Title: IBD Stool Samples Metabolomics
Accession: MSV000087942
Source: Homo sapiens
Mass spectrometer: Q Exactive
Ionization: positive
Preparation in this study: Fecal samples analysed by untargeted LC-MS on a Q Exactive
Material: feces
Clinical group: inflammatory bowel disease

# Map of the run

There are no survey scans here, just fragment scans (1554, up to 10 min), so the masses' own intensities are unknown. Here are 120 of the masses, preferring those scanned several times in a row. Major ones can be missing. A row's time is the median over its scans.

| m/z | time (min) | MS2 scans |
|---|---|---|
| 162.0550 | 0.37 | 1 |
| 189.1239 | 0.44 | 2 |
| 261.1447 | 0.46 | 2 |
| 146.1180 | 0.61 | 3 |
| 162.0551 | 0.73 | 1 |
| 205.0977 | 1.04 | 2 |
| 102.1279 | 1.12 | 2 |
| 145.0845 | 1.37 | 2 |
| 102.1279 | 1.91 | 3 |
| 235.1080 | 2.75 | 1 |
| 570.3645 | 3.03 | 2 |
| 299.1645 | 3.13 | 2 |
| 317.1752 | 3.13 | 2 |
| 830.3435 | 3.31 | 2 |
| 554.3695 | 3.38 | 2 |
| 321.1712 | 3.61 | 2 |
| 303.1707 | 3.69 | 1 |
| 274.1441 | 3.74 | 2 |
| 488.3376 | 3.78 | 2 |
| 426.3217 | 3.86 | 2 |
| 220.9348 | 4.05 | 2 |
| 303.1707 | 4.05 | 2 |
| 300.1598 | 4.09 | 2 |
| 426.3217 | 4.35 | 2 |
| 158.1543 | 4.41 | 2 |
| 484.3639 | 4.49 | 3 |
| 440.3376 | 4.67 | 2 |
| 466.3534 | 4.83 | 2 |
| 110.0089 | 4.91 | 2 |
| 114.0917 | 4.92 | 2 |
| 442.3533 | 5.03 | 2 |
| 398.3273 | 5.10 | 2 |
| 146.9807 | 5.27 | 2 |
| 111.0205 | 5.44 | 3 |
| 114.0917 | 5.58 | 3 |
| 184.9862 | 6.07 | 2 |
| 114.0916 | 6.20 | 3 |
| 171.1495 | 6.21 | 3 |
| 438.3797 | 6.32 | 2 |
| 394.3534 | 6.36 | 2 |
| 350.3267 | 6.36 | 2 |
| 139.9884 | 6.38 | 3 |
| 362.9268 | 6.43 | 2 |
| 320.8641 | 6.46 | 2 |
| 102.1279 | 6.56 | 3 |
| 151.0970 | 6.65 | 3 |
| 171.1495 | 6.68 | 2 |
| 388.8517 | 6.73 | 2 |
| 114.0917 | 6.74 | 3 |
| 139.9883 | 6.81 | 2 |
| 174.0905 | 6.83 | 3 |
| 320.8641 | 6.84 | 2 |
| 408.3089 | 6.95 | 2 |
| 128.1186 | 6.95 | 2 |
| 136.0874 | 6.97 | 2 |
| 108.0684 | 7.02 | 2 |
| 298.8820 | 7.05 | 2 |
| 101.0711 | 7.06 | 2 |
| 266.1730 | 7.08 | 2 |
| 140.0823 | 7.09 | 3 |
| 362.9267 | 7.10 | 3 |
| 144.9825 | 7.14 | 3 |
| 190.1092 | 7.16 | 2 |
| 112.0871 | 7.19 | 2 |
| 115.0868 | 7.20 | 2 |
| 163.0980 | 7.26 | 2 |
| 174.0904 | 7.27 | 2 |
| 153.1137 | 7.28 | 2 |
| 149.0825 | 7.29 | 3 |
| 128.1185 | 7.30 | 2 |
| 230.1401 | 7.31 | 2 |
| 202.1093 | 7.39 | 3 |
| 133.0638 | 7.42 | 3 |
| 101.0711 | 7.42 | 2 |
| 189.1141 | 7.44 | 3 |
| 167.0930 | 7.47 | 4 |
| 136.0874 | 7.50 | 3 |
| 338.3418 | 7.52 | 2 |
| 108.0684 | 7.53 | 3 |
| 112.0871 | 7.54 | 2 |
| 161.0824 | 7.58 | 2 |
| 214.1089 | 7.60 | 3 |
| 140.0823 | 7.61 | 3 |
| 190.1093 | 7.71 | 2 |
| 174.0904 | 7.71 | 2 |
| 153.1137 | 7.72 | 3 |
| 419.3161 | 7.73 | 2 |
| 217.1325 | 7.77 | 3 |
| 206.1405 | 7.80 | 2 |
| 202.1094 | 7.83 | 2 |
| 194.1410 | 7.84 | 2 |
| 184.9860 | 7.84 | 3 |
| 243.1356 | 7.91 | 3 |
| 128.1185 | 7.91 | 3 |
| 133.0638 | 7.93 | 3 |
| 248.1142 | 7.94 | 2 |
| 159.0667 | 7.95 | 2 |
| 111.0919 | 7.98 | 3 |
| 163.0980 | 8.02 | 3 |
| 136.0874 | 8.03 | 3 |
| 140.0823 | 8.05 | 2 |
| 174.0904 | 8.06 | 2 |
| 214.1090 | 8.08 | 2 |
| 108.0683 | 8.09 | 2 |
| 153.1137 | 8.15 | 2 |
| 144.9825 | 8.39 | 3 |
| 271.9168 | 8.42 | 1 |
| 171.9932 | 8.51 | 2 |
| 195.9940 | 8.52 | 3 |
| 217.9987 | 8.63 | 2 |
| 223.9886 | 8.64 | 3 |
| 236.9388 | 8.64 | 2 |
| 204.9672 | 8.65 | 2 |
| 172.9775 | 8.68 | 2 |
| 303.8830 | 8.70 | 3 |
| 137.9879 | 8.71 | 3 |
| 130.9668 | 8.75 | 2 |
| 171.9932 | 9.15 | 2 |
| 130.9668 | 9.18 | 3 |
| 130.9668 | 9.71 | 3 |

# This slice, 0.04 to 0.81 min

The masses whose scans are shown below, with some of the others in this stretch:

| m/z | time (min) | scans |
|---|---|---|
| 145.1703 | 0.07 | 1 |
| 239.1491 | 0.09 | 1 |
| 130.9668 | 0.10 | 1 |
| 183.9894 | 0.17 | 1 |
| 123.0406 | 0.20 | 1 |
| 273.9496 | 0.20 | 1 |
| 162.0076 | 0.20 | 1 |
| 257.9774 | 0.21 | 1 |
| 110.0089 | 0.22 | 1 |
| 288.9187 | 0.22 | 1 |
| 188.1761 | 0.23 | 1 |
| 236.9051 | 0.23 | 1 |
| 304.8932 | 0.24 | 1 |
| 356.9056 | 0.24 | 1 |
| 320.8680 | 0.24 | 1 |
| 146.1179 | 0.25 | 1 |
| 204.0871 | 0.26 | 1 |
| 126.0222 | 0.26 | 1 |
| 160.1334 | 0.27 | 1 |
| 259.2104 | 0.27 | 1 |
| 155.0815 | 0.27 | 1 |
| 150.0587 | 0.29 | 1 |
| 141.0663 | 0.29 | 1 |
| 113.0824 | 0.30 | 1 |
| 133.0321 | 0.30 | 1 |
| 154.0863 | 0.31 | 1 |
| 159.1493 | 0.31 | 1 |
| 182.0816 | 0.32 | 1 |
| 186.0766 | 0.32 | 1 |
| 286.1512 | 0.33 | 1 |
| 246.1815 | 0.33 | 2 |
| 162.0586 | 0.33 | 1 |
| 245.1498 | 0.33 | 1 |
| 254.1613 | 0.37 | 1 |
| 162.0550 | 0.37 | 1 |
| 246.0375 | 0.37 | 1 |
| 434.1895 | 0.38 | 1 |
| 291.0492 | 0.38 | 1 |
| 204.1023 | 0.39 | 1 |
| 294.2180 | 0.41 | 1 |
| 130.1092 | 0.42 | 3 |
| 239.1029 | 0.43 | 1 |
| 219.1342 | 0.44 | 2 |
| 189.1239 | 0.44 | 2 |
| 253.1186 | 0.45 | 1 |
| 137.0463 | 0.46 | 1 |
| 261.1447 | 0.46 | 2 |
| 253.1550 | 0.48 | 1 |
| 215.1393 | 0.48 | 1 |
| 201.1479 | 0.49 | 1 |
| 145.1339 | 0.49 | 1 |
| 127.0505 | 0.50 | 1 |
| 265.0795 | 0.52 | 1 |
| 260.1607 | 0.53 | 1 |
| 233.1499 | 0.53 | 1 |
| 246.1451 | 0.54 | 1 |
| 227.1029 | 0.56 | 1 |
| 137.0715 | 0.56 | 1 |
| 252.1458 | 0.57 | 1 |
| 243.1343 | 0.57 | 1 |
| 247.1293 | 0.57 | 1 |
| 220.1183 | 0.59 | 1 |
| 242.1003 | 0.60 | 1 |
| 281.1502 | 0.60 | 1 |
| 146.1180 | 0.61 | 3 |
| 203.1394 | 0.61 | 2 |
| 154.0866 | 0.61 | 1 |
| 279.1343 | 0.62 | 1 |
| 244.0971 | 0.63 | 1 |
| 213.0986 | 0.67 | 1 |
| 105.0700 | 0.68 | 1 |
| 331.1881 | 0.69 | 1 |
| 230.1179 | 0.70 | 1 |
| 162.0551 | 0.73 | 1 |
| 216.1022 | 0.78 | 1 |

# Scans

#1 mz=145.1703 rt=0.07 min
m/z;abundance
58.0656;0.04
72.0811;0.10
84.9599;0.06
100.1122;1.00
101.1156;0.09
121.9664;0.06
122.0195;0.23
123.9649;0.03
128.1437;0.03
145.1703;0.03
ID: C8H21N2+; most likely C8H20N2 as [M+H]+. No structure assigned. (p = 0.91).
Assigned peaks:
- 145.1703 C8H21N2+ (precursor)
- 100.1122 C6H14N+ (C2H7N lost)
- 72.0811 C4H10N+ (C4H11N lost)
- 58.0656 C3H8N+ (C5H13N lost)
Ranked candidates for C8H20N2 [M+H]+:
- N,N'-diethylbutane-1,4-diamine, CCNCCCCNCC 0.32
- other 0.68

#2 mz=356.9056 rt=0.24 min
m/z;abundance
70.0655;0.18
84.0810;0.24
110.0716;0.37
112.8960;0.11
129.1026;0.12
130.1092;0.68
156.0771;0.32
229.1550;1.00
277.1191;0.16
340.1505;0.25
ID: Fragments with one fitting formula: 156.0771 C6H10N3O2+, 129.1026 C6H13N2O+, 110.0716 C5H8N3+, 84.0810 C5H10N+, 70.0655 C4H8N+. Possible markers: 110.0716 (histidine immonium), 84.0810 (lysine or pipecolate immonium), 70.0655 (proline immonium).

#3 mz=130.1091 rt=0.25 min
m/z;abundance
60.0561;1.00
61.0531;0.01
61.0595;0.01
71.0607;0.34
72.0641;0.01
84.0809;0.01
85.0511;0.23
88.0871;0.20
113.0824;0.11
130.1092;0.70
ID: Ion formula C4H12N5+; adduct and structure open. (p = 1.00). Likely class: Organonitrogen compounds.
Assigned peaks:
- 130.1092 C4H12N5+ (precursor)
- 113.0824 C4H9N4+ (NH3 lost)
- 88.0871 C3H10N3+ (CH2N2 lost)
- 71.0607 C3H7N2+ (CH5N3 lost)

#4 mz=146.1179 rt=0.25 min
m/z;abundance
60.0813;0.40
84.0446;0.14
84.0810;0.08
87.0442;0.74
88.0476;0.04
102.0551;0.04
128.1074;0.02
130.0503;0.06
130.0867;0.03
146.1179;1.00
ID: Ion formula C7H16NO2+; adduct and structure open. (p = 1.00).
Assigned peaks:
- 146.1179 C7H16NO2+ (precursor)
- 102.0551 C4H8NO2+ (C3H8 lost)
- 87.0442 C4H7O2+ (C3H9N lost)
- 84.0810 C5H10N+ (C2H6O2 lost)
- 84.0446 C4H6NO+
- 60.0813 C3H10N+ (C4H6O2 lost)

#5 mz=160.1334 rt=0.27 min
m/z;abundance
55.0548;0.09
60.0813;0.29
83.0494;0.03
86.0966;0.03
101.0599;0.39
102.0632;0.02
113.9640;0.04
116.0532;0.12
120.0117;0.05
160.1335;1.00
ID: Ion formula probably C8H18NO2+. (p = 0.89).
Assigned peaks:
- 160.1335 C8H18NO2+ (precursor)
- 101.0599 C5H9O2+ (C3H9N lost)
- 86.0966 C5H12N+ (C3H6O2 lost)
- 83.0494 C5H7O+
- 60.0813 C3H10N+
- 55.0548 C4H7+

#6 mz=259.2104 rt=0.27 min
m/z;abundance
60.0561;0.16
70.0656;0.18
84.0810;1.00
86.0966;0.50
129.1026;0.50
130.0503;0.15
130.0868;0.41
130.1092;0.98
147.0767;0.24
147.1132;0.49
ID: Possibly a dimer of the ion at 130.1092.

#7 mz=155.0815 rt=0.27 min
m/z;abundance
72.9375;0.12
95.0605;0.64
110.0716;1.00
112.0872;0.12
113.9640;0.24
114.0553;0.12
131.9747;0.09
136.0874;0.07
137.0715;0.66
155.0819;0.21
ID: C7H11N2O2+; most likely C7H10N2O2 as [M+H]+. No structure assigned.

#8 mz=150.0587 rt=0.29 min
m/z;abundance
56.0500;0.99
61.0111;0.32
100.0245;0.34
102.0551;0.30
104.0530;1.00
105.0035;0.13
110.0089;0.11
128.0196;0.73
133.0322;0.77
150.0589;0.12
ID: Methionine, CSCCC(N)C(=O)O; C5H11NO2S, [M+H]+. No standard was run. (p = 0.92). Likely class: Carboxylic acids and derivatives.
Assigned peaks:
- 150.0589 C5H12NO2S+ (precursor)
- 133.0322 C5H9O2S+ (NH3 lost)
- 104.0530 C4H10NS+ (CH2O2 lost)
- 102.0551 C4H8NO2+ (CH4S lost)
- 61.0111 C2H5S+ (C3H7NO2 lost)
- 56.0500 C3H6N+ (C2H6O2S lost)
Ranked candidates for C5H11NO2S [M+H]+:
- Methionine, CSCCC(N)C(=O)O 0.92
- other 0.08

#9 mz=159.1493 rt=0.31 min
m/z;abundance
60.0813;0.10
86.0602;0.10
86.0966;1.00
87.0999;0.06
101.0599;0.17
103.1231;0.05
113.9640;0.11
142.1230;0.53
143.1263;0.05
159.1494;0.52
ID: [M+H]+ of C3:0 Cadaverine (C8H18N2O); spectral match. CCC(=O)NCCCCCN.
Assigned peaks:
- 159.1494 C8H19N2O+ (precursor)
- 142.1230 C8H16NO+ (NH3 lost)
- 103.1231 C5H15N2+ (*NCCCCCN)
- 86.0966 C5H12N+ (*CCCCCN)
- 86.0602 C4H8NO+ (*CNC(=O)CC)
- 60.0813 C3H10N+ (C5H9NO lost)

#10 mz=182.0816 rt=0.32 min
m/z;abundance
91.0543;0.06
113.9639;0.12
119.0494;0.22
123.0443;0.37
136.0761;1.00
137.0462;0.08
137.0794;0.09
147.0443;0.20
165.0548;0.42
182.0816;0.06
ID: Neutral formula C9H11NO3 ([M+H]+); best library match Tyrosine, SMILES NC(Cc1ccc(O)cc1)C(=O)O. (Organic acids and derivatives / Carboxylic acids and derivatives).
Assigned peaks:
- 182.0816 C9H12NO3+ (precursor)
- 165.0548 C9H9O3+ (NH3 lost)
- 147.0443 C9H7O2+ (H2O + NH3 lost)
- 136.0761 C8H10NO+ (CH2O2 lost)
- 123.0443 C7H7O2+ (C2H5NO lost)
- 119.0494 C8H7O+ (CH5NO2 lost)
- 91.0543 C7H7+ (C2H5NO3 lost)

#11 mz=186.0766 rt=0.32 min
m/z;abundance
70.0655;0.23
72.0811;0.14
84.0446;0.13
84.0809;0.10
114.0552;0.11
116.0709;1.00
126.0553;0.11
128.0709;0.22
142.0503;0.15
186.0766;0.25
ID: Ion formula C8H12NO4+; adduct and structure open. (p = 0.91). Likely class: Carboxylic acids and derivatives.
Assigned peaks:
- 186.0766 C8H12NO4+ (precursor)
- 142.0503 C6H8NO3+ (C2H4O lost)
- 128.0709 C6H10NO2+ (C2H2O2 lost)
- 126.0553 C6H8NO2+ (C2H4O2 lost)
- 116.0709 C5H10NO2+ (C3H2O2 lost)
- 114.0552 C5H8NO2+ (C3H4O2 lost)
- 84.0809 C5H10N+
- 84.0446 C4H6NO+
- 72.0811 C4H10N+
- 70.0655 C4H8N+

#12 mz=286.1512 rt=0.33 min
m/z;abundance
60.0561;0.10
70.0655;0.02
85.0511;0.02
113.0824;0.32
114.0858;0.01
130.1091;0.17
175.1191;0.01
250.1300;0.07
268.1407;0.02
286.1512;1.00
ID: C11H20N5O4+; most likely C11H19N5O4 as [M+H]+. No structure assigned. (p = 0.74).
Assigned peaks:
- 286.1512 C11H20N5O4+ (precursor)
- 268.1407 C11H18N5O3+ (H2O lost)
- 250.1300 C11H16N5O2+ (2 H2O lost)
- 175.1191 C6H15N4O2+
- 113.0824 C4H9N4+
- 70.0655 C4H8N+

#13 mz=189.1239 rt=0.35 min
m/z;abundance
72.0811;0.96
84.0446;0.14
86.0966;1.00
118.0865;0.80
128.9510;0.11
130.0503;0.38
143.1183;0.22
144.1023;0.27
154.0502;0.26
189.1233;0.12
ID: C8H17N2O3+; most likely C8H16N2O3 as [M+H]+. No structure assigned. (p = 0.96). Likely class: Carboxylic acids and derivatives.
Assigned peaks:
- 189.1233 C8H17N2O3+ (precursor)
- 144.1023 C7H14NO2+ (CH3NO lost)
- 143.1183 C7H15N2O+ (CH2O2 lost)
- 130.0503 C5H8NO3+ (C3H9N lost)
- 118.0865 C5H12NO2+ (C3H5NO lost)
- 86.0966 C5H12N+
- 84.0446 C4H6NO+
- 72.0811 C4H10N+
Ranked candidates for C8H16N2O3 [M+H]+:
- Ala-Val, CC(N)C(=O)NC(C(=O)O)C(C)C 0.15
- 2-(3-aminopropanoylamino)-3-methylbutanoic acid, CC(C)C(NC(=O)CCN)C(=O)O 0.04
- other 0.81

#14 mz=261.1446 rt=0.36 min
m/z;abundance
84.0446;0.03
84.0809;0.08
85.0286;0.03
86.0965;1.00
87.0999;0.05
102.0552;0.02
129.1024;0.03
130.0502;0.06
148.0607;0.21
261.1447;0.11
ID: [M+H]+, C11H20N2O5, CC(C)CC(N)C(=O)NC(CCC(=O)O)C(=O)O, Leu-Glu [level 2] Regioisomers cannot be ruled out by MS2. Compound class: Carboxylic acids and derivatives.
Assigned peaks:
- 261.1447 C11H21N2O5+ (precursor)
- 148.0607 C5H10NO4+
- 130.0502 C5H8NO3+
- 129.1024 C6H13N2O+
- 102.0552 C4H8NO2+
- 86.0965 C5H12N+
- 85.0286 C4H5O2+
- 84.0809 C5H10N+
- 84.0446 C4H6NO+

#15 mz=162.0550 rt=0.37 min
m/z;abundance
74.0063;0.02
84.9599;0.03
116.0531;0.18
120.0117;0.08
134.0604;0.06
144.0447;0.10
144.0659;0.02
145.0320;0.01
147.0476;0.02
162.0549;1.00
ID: C9H8NO2+; most likely C9H7NO2 as [M+H]+. No structure assigned.

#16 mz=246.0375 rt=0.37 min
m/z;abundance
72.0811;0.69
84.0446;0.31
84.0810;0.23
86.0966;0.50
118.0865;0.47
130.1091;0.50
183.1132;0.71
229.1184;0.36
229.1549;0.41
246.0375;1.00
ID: Fragments with one fitting formula: 84.0446 C4H6NO+. Possible markers: 84.0446 (glutamate or glutamine fragment).

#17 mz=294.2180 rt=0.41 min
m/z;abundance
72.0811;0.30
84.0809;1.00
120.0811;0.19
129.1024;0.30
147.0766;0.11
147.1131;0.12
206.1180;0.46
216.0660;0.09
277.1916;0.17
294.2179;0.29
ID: Ion formula C16H28N3O2+; adduct and structure open. (p = 0.99).
Assigned peaks:
- 294.2179 C16H28N3O2+ (precursor)
- 277.1916 C16H25N2O2+ (NH3 lost)
- 206.1180 C12H16NO2+ (C4H12N2 lost)
- 147.1131 C6H15N2O2+
- 129.1024 C6H13N2O+
- 120.0811 C8H10N+
- 84.0809 C5H10N+
- 72.0811 C4H10N+

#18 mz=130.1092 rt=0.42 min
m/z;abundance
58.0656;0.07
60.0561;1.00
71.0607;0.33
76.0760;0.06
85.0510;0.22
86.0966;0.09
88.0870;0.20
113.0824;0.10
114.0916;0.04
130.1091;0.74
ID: Ion formula C4H12N5+; adduct and structure open. (p = 1.00). Likely class: Organonitrogen compounds.
Assigned peaks:
- 130.1091 C4H12N5+ (precursor)
- 113.0824 C4H9N4+ (NH3 lost)
- 88.0870 C3H10N3+ (CH2N2 lost)
- 71.0607 C3H7N2+ (CH5N3 lost)

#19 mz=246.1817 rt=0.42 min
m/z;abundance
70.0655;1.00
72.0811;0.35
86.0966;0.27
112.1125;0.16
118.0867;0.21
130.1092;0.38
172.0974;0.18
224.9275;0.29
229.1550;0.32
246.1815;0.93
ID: C11H24N3O3+; most likely C11H23N3O3 as [M+H]+. No structure assigned. (p = 0.94).
Assigned peaks:
- 246.1815 C11H24N3O3+ (precursor)
- 229.1550 C11H21N2O3+ (NH3 lost)
- 172.0974 C8H14NO3+ (C3H10N2 lost)
- 118.0867 C5H12NO2+
- 112.1125 C7H14N+
- 86.0966 C5H12N+
- 72.0811 C4H10N+
- 70.0655 C4H8N+
Ranked candidates for C11H23N3O3 [M+H]+:
- N8-succinylspermidine, NCCCNCCCCNC(=O)CCC(=O)O 0.36
- other 0.64

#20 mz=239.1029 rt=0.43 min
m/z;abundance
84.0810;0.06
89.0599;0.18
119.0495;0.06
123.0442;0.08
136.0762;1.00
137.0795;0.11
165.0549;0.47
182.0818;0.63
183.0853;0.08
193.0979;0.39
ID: [M+H]+ of Gly-Tyr (C11H14N2O4); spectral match. OC(=O)C(Cc1ccc(O)cc1)NC(=O)CN.
Assigned peaks:
- 193.0979 C10H13N2O2+ (CH2O2 lost)
- 182.0818 C9H12NO3+ (*NC(Cc1ccc(O)cc1)C(=O)O)
- 165.0549 C9H9O3+ (*C(Cc1ccc(O)cc1)C(=O)O)
- 136.0762 C8H10NO+ tyrosine immonium
- 123.0442 C7H7O2+
- 119.0495 C8H7O+
- 84.0810 C5H10N+

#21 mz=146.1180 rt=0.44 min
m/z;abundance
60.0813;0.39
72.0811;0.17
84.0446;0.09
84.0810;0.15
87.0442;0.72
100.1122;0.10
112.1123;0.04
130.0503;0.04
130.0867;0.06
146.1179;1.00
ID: Ion formula C7H16NO2+; adduct and structure open. (p = 1.00).
Assigned peaks:
- 146.1179 C7H16NO2+ (precursor)
- 130.0867 C6H12NO2+ (CH4 lost)
- 100.1122 C6H14N+ (CH2O2 lost)
- 87.0442 C4H7O2+ (C3H9N lost)
- 84.0810 C5H10N+ (C2H6O2 lost)
- 84.0446 C4H6NO+
- 72.0811 C4H10N+ (C3H6O2 lost)
- 60.0813 C3H10N+ (C4H6O2 lost)

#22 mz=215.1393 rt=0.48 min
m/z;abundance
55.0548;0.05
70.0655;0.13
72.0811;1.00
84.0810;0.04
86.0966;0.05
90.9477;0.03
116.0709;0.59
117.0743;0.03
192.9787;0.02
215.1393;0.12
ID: C10H18N2O3, seen as [M+H]+. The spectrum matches Valylproline, CC(C)C(N)C(=O)N1CCCC1C(=O)O (MSI level 2). Compound class: Carboxylic acids and derivatives.
Assigned peaks:
- 215.1393 C10H19N2O3+ (precursor)
- 116.0709 C5H10NO2+ (*N1CCCC1C(=O)O)
- 86.0966 C5H12N+
- 84.0810 C5H10N+
- 72.0811 C4H10N+ valine immonium
- 70.0655 C4H8N+ pyrrolinium (proline/pyrrolidine immonium)
- 55.0548 C4H7+

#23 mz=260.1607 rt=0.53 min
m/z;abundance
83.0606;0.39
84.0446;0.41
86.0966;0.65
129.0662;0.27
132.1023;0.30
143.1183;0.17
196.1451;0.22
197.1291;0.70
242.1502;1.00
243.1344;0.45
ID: C11H22N3O4+; most likely C11H21N3O4 as [M+H]+. No structure assigned. (p = 1.00). Likely class: Carboxylic acids and derivatives.
Assigned peaks:
- 243.1344 C11H19N2O4+ (NH3 lost)
- 242.1502 C11H20N3O3+ (H2O lost)
- 197.1291 C10H17N2O2+ (CH5NO2 lost)
- 196.1451 C10H18N3O+ (CH2O2 + H2O lost)
- 143.1183 C7H15N2O+
- 132.1023 C6H14NO2+
- 129.0662 C5H9N2O2+
- 86.0966 C5H12N+
- 84.0446 C4H6NO+
- 83.0606 C4H7N2+
Ranked candidates for C11H21N3O4 [M+H]+:
- Gln-Ile, CCC(C)C(NC(=O)C(N)CCC(N)=O)C(=O)O 0.10
- Gln-Leu, CC(C)CC(NC(=O)C(N)CCC(N)=O)C(=O)O 0.06
- other 0.84

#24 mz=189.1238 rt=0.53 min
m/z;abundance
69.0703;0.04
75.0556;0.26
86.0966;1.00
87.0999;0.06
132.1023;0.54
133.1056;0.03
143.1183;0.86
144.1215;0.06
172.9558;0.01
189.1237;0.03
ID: C8H17N2O3+; most likely C8H16N2O3 as [M+H]+. No structure assigned. (p = 0.97). Likely class: Carboxylic acids and derivatives.
Assigned peaks:
- 189.1237 C8H17N2O3+ (precursor)
- 143.1183 C7H15N2O+ (CH2O2 lost)
- 132.1023 C6H14NO2+ (C2H3NO lost)
- 86.0966 C5H12N+
- 75.0556 C2H7N2O+
Ranked candidates for C8H16N2O3 [M+H]+:
- Gly-Ile, CCC(C)C(NC(=O)CN)C(=O)O 0.15
- Gly-Leu, CC(C)CC(NC(=O)CN)C(=O)O 0.12
- other 0.73

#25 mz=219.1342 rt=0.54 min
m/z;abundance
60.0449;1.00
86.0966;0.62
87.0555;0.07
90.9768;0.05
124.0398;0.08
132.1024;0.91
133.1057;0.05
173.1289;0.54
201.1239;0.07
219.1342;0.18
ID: [M+H]+ of Serylleucine (C9H18N2O4); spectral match. CC(C)CC(NC(=O)C(N)CO)C(=O)O Regioisomers cannot be ruled out by MS2.
Assigned peaks:
- 219.1342 C9H19N2O4+ (precursor)
- 201.1239 C9H17N2O3+ (H2O lost)
- 173.1289 C8H17N2O2+ (CH2O2 lost)
- 132.1024 C6H14NO2+ (C3H5NO2 lost)
- 87.0555 C3H7N2O+
- 86.0966 C5H12N+
- 60.0449 C2H6NO+

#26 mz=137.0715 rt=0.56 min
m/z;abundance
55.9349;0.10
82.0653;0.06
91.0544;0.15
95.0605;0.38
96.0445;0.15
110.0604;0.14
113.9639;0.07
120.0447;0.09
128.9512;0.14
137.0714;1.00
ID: Ion formula C7H9N2O+; adduct and structure open. (p = 0.91).
Assigned peaks:
- 137.0714 C7H9N2O+ (precursor)
- 120.0447 C7H6NO+ (NH3 lost)
- 110.0604 C6H8NO+ (HCN lost)
- 96.0445 C5H6NO+ (C2H3N lost)
- 95.0605 C5H7N2+ (C2H2O lost)
- 82.0653 C5H8N+ (C2HNO lost)

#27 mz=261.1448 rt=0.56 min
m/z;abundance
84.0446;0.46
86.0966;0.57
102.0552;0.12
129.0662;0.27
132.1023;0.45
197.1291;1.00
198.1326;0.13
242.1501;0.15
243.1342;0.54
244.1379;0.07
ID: C11H21N2O5+; most likely C11H20N2O5 as [M+H]+. No structure assigned. (p = 0.99). Likely class: Carboxylic acids and derivatives.
Assigned peaks:
- 243.1342 C11H19N2O4+ (H2O lost)
- 197.1291 C10H17N2O2+ (CH2O2 + H2O lost)
- 132.1023 C6H14NO2+
- 129.0662 C5H9N2O2+
- 102.0552 C4H8NO2+
- 86.0966 C5H12N+
- 84.0446 C4H6NO+
Ranked candidates for C11H20N2O5 [M+H]+:
- glutamylisoleucine, CCC(C)C(NC(=O)C(N)CCC(=O)O)C(=O)O 0.43
- Glu-Leu, CC(C)CC(NC(=O)C(N)CCC(=O)O)C(=O)O 0.03
- gamma-Glu-Ile, CCC(C)C(NC(=O)CCC(N)C(=O)O)C(=O)O 0.03
- other 0.51

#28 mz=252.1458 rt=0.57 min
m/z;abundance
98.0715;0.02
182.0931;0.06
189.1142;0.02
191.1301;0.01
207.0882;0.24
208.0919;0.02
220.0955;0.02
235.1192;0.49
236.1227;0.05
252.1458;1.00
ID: C11H18N5O2+; most likely C11H17N5O2 as [M+H]+. No structure assigned. (p = 0.87).
Assigned peaks:
- 252.1458 C11H18N5O2+ (precursor)
- 235.1192 C11H15N4O2+ (NH3 lost)
- 207.0882 C9H11N4O2+ (C2H7N lost)
- 182.0931 C8H12N3O2+ (C3H6N2 lost)

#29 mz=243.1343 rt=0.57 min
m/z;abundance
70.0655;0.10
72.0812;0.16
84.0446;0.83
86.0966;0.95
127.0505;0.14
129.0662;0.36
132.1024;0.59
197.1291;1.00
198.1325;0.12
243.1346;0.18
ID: Elutes with scan 23, and the two masses fit one molecule, C11H21N3O4, as [M+H]+ there and [M+H-NH3]+ here. That would make the ion C11H19N2O4+.
Assigned peaks:
- 243.1346 C11H19N2O4+ (precursor)
- 197.1291 C10H17N2O2+ (CH2O2 lost)
- 132.1024 C6H14NO2+
- 129.0662 C5H9N2O2+
- 86.0966 C5H12N+
- 84.0446 C4H6NO+
- 72.0812 C4H10N+
- 70.0655 C4H8N+

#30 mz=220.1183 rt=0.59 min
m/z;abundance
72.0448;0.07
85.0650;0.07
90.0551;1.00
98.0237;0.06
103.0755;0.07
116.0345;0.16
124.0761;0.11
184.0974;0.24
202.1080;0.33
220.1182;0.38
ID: Neutral formula C9H17NO5 ([M+H]+); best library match pantothenic acid, SMILES CC(C)(CO)C(O)C(=O)NCCC(=O)O.
Assigned peaks:
- 220.1182 C9H18NO5+ (precursor)
- 202.1080 C9H16NO4+ (H2O lost)
- 184.0974 C9H14NO3+ (2 H2O lost)
- 124.0761 C7H10NO+
- 116.0345 C4H6NO3+ (*C(=O)NCCC(=O)O)
- 103.0755 C5H11O2+ (*C(O)C(C)(C)CO)
- 98.0237 C4H4NO2+
- 90.0551 C3H8NO2+
- 85.0650 C5H9O+
- 72.0448 C3H6NO+

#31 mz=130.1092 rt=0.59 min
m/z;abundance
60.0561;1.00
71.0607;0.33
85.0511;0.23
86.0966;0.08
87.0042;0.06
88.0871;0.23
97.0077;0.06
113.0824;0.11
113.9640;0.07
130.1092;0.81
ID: Ion formula C4H12N5+; adduct and structure open. (p = 1.00).
Assigned peaks:
- 130.1092 C4H12N5+ (precursor)
- 113.0824 C4H9N4+ (NH3 lost)
- 88.0871 C3H10N3+ (CH2N2 lost)
- 71.0607 C3H7N2+ (CH5N3 lost)

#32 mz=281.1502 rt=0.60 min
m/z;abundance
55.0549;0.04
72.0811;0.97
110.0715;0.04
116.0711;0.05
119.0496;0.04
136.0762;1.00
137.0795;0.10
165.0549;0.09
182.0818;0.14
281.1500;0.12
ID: C14H20N2O4, [M+H]+: Val-Tyr or an isomer (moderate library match). CC(C)C(N)C(=O)NC(Cc1ccc(O)cc1)C(=O)O The isomer Tyrosyl-Valine (CC(C)C(NC(=O)C(N)Cc1ccc(O)cc1)C(=O)O) fits about as well. Compound class: Carboxylic acids and derivatives.
Assigned peaks:
- 281.1500 C14H21N2O4+ (precursor)
- 182.0818 C9H12NO3+ (C5H9NO lost)
- 165.0549 C9H9O3+
- 136.0762 C8H10NO+
- 119.0496 C8H7O+
- 72.0811 C4H10N+
- 55.0549 C4H7+

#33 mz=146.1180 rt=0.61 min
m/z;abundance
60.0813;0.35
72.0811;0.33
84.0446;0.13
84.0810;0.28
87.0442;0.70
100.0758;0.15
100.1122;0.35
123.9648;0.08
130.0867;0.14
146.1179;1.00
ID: Ion formula C7H16NO2+; adduct and structure open. (p = 1.00).
Assigned peaks:
- 146.1179 C7H16NO2+ (precursor)
- 130.0867 C6H12NO2+ (CH4 lost)
- 100.1122 C6H14N+ (CH2O2 lost)
- 100.0758 C5H10NO+ (C2H6O lost)
- 87.0442 C4H7O2+ (C3H9N lost)
- 84.0810 C5H10N+ (C2H6O2 lost)
- 84.0446 C4H6NO+
- 72.0811 C4H10N+ (C3H6O2 lost)
- 60.0813 C3H10N+ (C4H6O2 lost)

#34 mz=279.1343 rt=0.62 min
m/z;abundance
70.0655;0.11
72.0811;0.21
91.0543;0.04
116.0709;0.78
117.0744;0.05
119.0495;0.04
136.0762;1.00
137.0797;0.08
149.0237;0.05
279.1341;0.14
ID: Neutral formula C14H18N2O4 ([M+H]+); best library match tyrosyl-proline, SMILES NC(Cc1ccc(O)cc1)C(=O)N1CCCC1C(=O)O. Compound class: Carboxylic acids and derivatives.
Assigned peaks:
- 279.1341 C14H19N2O4+ (precursor)
- 149.0237 C8H5O3+
- 136.0762 C8H10NO+ tyrosine immonium
- 119.0495 C8H7O+
- 116.0709 C5H10NO2+ (*N1CCCC1C(=O)O)
- 91.0543 C7H7+ benzyl/tropylium
- 72.0811 C4H10N+
- 70.0655 C4H8N+ pyrrolinium (proline/pyrrolidine immonium)

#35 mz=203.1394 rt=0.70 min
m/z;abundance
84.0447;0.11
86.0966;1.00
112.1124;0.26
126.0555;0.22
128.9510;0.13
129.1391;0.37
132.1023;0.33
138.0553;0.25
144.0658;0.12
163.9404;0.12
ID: C9H19N2O3+; most likely C9H18N2O3 as [M+H]+. No structure assigned. (p = 0.94). Likely class: Carboxylic acids and derivatives.
Assigned peaks:
- 144.0658 C6H10NO3+ (C3H9N lost)
- 132.1023 C6H14NO2+ (C3H5NO lost)
- 129.1391 C7H17N2+ (C2H2O3 lost)
- 126.0555 C6H8NO2+
- 112.1124 C7H14N+ (C2H5NO3 lost)
- 86.0966 C5H12N+
- 84.0447 C4H6NO+
Ranked candidates for C9H18N2O3 [M+H]+:
- Ala-Leu, CC(C)CC(NC(=O)C(C)N)C(=O)O 0.05
- Ala-Ile, CCC(C)C(NC(=O)C(C)N)C(=O)O 0.05
- other 0.90

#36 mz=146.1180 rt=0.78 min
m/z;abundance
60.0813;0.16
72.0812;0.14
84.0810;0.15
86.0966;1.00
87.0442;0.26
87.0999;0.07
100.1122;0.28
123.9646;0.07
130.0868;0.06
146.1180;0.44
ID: Ion formula C7H16NO2+; adduct and structure open. (p = 1.00). Likely class: Carboxylic acids and derivatives.
Assigned peaks:
- 146.1180 C7H16NO2+ (precursor)
- 130.0868 C6H12NO2+ (CH4 lost)
- 100.1122 C6H14N+ (CH2O2 lost)
- 87.0442 C4H7O2+ (C3H9N lost)
- 86.0966 C5H12N+ (C2H4O2 lost)
- 84.0810 C5H10N+ (C2H6O2 lost)
- 72.0812 C4H10N+ (C3H6O2 lost)
- 60.0813 C3H10N+ (C4H6O2 lost)

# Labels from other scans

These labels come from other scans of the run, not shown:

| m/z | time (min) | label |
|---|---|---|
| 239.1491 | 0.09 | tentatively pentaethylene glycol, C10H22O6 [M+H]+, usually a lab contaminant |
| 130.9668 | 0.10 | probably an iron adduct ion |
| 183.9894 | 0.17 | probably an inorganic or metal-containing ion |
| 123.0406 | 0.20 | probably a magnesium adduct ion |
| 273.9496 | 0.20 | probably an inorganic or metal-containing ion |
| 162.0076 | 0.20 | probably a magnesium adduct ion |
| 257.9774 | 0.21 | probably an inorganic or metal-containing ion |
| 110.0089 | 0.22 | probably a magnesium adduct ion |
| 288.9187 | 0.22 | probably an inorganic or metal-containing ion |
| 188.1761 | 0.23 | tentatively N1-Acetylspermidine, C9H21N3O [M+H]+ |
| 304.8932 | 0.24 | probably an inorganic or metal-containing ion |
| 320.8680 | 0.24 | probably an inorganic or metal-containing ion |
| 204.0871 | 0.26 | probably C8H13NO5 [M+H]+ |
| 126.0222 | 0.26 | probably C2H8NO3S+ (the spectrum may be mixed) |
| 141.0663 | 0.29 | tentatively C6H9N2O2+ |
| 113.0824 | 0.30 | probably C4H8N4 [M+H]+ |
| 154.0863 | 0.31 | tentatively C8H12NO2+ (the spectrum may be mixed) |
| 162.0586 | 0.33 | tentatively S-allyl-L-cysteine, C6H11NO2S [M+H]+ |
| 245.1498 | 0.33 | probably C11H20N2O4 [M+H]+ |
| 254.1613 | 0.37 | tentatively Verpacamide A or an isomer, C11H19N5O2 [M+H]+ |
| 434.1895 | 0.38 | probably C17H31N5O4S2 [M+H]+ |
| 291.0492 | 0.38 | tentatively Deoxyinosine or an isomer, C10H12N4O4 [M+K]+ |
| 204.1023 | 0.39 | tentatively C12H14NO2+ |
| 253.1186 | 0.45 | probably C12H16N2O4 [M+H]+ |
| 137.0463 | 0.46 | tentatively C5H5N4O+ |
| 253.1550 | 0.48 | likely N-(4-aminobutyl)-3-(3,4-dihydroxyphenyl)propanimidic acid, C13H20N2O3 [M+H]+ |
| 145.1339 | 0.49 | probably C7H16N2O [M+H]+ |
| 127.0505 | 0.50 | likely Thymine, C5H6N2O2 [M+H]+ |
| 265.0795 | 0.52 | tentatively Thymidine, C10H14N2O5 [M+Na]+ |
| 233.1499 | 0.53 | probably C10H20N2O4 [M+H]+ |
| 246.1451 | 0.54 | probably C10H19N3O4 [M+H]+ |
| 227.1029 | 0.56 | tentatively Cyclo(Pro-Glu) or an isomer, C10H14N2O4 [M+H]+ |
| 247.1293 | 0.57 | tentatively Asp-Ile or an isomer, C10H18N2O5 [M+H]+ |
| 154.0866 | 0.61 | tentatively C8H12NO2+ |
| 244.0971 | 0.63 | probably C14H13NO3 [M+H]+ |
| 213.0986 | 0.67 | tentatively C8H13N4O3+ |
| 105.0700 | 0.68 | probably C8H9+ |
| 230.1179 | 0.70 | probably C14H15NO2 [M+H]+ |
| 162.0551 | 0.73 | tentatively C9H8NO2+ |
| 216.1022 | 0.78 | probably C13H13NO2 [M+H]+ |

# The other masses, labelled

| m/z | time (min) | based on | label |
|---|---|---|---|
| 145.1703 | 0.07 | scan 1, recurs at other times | probably C8H20N2 [M+H]+ (perhaps background, or a peak's tail) |
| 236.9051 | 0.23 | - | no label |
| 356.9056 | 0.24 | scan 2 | no label |
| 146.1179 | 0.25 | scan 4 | C7H16NO2+ |
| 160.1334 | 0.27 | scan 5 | tentatively C8H18NO2+ |
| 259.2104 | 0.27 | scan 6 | no label |
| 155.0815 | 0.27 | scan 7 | probably C7H10N2O2 [M+H]+ |
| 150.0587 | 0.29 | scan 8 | Methionine, C5H11NO2S [M+H]+ |
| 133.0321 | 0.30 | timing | probably [M+H-NH3]+ of the molecule that gives 150.0587 (Methionine) |
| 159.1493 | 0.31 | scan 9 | putatively C3:0 Cadaverine, C8H18N2O [M+H]+ |
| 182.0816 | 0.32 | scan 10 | putatively Tyrosine, C9H11NO3 [M+H]+ |
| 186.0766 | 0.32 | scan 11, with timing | probably [M+H-H2O]+ of the molecule that gives 204.0871 (C8H13NO5) |
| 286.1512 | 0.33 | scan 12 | probably C11H19N5O4 [M+H]+ |
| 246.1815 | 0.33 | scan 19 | probably C11H23N3O3 [M+H]+ |
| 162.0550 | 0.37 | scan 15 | probably C9H7NO2 [M+H]+ |
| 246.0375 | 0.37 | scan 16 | no label |
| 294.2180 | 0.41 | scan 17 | C16H28N3O2+ |
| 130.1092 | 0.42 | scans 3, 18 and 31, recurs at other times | C4H12N5+ (perhaps background, or a peak's tail) |
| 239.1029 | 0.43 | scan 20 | putatively Gly-Tyr, C11H14N2O4 [M+H]+ |
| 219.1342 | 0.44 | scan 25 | putatively Serylleucine or an isomer, C9H18N2O4 [M+H]+ |
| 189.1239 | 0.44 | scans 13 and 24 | probably C8H16N2O3 [M+H]+ |
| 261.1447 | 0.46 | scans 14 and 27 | putatively Leu-Glu or an isomer, C11H20N2O5 [M+H]+ |
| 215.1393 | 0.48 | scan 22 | putatively Valylproline, C10H18N2O3 [M+H]+ |
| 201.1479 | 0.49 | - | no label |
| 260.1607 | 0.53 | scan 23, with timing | probably [M+NH4]+ of the molecule that gives 243.1343 (C11H18N2O4) |
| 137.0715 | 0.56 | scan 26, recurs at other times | C7H9N2O+ (perhaps background, or a peak's tail) |
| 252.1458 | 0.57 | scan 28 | probably C11H17N5O2 [M+H]+ |
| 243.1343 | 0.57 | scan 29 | probably C11H18N2O4 [M+H]+ |
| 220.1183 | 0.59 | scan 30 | putatively pantothenic acid, C9H17NO5 [M+H]+ |
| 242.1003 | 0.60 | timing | probably [M+Na]+ of the molecule that gives 220.1183 (putatively pantothenic acid) |
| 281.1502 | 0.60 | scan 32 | tentatively Val-Tyr or an isomer, C14H20N2O4 [M+H]+ |
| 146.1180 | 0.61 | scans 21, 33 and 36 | C7H16NO2+ |
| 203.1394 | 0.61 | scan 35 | probably C9H18N2O3 [M+H]+ |
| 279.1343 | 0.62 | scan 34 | putatively tyrosyl-proline, C14H18N2O4 [M+H]+ |
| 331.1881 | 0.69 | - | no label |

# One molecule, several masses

- At 0.26 min, 2 masses probably come from one molecule, C8H13NO5: 204.0871 [M+H]+ and 186.0766 [M+H-H2O]+.
- At 0.29 min, 2 masses probably come from one molecule, Methionine (C5H11NO2S): 150.0587 [M+H]+ and 133.0321 [M+H-NH3]+.
- At 0.57 min, 2 masses probably come from one molecule, C11H18N2O4: 243.1343 [M+H]+ and 260.1607 [M+NH4]+.
- At 0.59 min, 2 masses probably come from one molecule, putatively pantothenic acid (C9H17NO5): 220.1183 [M+H]+ and 242.1003 [M+Na]+.